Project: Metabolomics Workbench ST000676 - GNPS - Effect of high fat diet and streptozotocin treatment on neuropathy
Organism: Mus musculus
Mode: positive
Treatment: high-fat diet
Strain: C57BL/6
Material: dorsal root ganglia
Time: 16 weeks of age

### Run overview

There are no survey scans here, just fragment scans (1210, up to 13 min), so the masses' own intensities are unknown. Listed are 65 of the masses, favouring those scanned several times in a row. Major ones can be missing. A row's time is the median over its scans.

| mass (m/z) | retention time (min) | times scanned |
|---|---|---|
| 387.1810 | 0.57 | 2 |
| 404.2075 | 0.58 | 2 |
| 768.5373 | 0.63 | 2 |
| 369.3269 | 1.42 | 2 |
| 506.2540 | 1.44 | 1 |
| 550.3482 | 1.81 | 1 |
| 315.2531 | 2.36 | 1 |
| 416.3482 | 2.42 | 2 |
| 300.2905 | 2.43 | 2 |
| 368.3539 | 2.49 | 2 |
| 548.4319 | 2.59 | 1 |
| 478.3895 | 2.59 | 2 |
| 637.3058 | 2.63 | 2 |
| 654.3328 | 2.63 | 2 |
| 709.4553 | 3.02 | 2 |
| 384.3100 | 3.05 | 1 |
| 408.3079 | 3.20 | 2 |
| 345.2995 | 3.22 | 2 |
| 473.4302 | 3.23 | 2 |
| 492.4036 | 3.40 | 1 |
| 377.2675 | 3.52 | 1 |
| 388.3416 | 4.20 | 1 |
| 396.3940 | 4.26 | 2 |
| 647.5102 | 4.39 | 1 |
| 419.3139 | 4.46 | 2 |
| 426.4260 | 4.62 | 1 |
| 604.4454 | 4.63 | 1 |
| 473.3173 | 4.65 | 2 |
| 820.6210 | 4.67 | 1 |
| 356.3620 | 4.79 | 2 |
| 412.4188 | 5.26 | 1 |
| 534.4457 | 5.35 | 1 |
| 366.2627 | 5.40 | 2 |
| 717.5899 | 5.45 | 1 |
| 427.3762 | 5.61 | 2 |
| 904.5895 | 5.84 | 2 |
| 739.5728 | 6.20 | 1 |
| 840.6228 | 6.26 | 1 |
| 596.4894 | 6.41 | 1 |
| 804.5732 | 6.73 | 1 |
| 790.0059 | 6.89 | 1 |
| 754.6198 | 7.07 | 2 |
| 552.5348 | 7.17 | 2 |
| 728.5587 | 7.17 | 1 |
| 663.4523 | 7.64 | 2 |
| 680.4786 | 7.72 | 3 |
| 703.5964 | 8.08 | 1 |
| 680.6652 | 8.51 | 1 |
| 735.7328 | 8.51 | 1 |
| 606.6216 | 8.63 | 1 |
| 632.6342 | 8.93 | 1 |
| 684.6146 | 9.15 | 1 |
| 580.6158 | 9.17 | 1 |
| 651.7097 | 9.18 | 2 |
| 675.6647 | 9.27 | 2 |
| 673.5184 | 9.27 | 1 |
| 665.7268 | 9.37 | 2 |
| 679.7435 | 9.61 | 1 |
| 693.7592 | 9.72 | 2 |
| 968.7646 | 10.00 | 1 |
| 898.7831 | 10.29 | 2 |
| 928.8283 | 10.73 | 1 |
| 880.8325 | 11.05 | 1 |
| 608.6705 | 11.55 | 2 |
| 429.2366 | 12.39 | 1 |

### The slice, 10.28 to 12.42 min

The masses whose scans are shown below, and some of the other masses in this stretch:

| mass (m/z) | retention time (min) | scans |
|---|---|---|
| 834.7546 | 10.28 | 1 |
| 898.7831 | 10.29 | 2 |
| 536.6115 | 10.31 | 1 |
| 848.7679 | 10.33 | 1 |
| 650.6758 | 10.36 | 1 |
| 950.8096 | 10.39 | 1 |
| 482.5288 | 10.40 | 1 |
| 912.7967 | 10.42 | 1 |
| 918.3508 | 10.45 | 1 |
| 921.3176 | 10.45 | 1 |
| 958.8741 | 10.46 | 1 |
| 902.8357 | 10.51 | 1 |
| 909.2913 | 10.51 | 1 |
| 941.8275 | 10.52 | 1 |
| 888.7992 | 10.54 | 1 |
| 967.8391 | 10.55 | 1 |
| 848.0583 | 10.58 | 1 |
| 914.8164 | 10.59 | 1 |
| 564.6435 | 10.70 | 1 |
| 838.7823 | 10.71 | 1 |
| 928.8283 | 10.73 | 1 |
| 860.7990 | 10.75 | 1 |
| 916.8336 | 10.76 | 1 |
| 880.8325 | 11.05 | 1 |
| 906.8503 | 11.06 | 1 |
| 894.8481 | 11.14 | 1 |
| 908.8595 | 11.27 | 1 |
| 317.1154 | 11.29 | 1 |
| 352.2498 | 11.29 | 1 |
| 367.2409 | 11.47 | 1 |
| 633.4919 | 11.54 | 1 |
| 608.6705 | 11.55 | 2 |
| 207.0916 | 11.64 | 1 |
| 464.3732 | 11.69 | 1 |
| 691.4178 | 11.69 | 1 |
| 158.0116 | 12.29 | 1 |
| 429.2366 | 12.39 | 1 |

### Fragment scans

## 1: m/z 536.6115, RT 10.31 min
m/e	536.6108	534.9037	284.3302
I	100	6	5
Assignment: Likely formula C37H78N ([M]+, ion C37H78N+).

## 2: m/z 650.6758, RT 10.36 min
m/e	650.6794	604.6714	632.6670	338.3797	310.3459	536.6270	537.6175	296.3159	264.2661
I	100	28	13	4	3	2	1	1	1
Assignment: Reads as inorganic or metal-containing ion.

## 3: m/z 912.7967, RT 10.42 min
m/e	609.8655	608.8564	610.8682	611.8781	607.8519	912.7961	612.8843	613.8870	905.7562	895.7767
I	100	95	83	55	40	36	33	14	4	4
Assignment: Ion formula probably C58H104NO6+. What was isolated is the M+2 isotope of that ion.

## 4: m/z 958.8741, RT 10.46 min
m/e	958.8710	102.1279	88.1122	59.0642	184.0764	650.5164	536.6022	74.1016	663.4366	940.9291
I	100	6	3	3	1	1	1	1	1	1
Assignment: Small ions: 102.1279 C6H16N+, 88.1122 C5H14N+. No confident formula. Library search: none.

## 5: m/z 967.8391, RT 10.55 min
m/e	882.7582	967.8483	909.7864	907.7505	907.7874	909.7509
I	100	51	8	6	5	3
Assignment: Ion formula probably C61H111N2O6+. This ion alone may not settle the call.

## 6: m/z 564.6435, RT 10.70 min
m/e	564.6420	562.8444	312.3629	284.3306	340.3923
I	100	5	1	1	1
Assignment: Ion formula probably C39H82N+.

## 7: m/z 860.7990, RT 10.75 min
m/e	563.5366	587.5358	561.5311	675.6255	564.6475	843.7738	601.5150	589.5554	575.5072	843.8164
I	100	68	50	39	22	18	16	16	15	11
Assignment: Ion formula probably C55H104NO5+. What was isolated is the M+2 isotope of that ion.

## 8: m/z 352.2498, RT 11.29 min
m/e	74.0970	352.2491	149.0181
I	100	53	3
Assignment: Ion formula probably C20H34NO4+.
Assigned peaks:
74.0970 C4H12N+
352.2491 C20H34NO4+ precursor

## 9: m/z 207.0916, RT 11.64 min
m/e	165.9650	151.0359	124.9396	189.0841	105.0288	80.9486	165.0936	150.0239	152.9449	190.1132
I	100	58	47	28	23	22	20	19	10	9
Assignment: Reads as inorganic or metal-containing ion. A better scan would help confirm this.

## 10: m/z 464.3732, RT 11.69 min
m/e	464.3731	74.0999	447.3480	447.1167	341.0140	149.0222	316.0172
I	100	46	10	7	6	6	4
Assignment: Ion formula probably C28H50NO4+. A better scan would help confirm this.

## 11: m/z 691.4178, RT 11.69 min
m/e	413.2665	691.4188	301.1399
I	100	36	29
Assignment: Ion formula probably C40H60NaO8+.
Assigned peaks:
301.1399 C16H22NaO4+
691.4188 C40H60NaO8+ precursor

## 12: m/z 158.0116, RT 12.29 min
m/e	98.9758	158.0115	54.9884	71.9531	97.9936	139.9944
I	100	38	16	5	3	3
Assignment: Reads as inorganic or metal-containing ion.

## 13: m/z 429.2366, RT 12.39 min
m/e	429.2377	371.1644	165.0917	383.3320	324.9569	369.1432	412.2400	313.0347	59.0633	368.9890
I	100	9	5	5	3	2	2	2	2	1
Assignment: Small ions: 165.0917 C10H13O2+. No confident formula. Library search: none.

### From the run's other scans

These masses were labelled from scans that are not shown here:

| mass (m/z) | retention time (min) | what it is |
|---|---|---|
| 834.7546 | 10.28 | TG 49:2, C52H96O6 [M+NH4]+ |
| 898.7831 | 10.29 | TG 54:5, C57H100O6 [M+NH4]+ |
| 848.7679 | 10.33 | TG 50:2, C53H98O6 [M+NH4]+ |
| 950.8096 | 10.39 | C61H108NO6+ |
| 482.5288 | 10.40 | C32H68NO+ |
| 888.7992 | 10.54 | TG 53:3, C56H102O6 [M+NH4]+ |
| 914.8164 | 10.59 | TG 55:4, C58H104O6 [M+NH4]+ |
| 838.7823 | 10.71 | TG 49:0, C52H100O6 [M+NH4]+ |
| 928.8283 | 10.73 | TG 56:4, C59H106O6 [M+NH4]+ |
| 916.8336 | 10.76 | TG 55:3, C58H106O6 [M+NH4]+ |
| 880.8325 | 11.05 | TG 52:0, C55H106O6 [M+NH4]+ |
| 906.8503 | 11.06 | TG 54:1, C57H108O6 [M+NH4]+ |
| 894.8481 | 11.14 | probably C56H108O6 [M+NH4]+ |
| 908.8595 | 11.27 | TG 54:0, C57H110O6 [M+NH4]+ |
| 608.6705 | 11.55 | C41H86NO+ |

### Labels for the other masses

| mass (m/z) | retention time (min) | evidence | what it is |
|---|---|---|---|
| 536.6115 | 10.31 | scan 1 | probably C37H78N [M]+ |
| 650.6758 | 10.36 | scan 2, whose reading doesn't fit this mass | unknown |
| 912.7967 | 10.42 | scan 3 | perhaps an isotope peak of C58H104NO6+ |
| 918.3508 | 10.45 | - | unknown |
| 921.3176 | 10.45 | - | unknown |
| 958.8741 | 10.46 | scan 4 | unknown |
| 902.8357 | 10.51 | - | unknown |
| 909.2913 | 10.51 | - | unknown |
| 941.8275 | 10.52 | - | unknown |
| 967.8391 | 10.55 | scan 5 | tentatively C61H111N2O6+ |
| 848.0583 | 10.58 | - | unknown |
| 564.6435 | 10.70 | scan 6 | tentatively C39H82N+ |
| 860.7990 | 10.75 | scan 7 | perhaps an isotope peak of C55H104NO5+ |
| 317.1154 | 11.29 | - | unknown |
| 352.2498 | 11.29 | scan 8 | tentatively C20H34NO4+ |
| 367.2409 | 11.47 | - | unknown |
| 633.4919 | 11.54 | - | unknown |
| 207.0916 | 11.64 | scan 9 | probably an inorganic or metal-containing ion |
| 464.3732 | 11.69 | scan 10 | tentatively C28H50NO4+ |
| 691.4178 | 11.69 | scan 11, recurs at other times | tentatively C40H60NaO8+ (perhaps background, or a peak's tail) |
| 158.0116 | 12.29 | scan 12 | probably an inorganic or metal-containing ion |
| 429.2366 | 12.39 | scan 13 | unknown |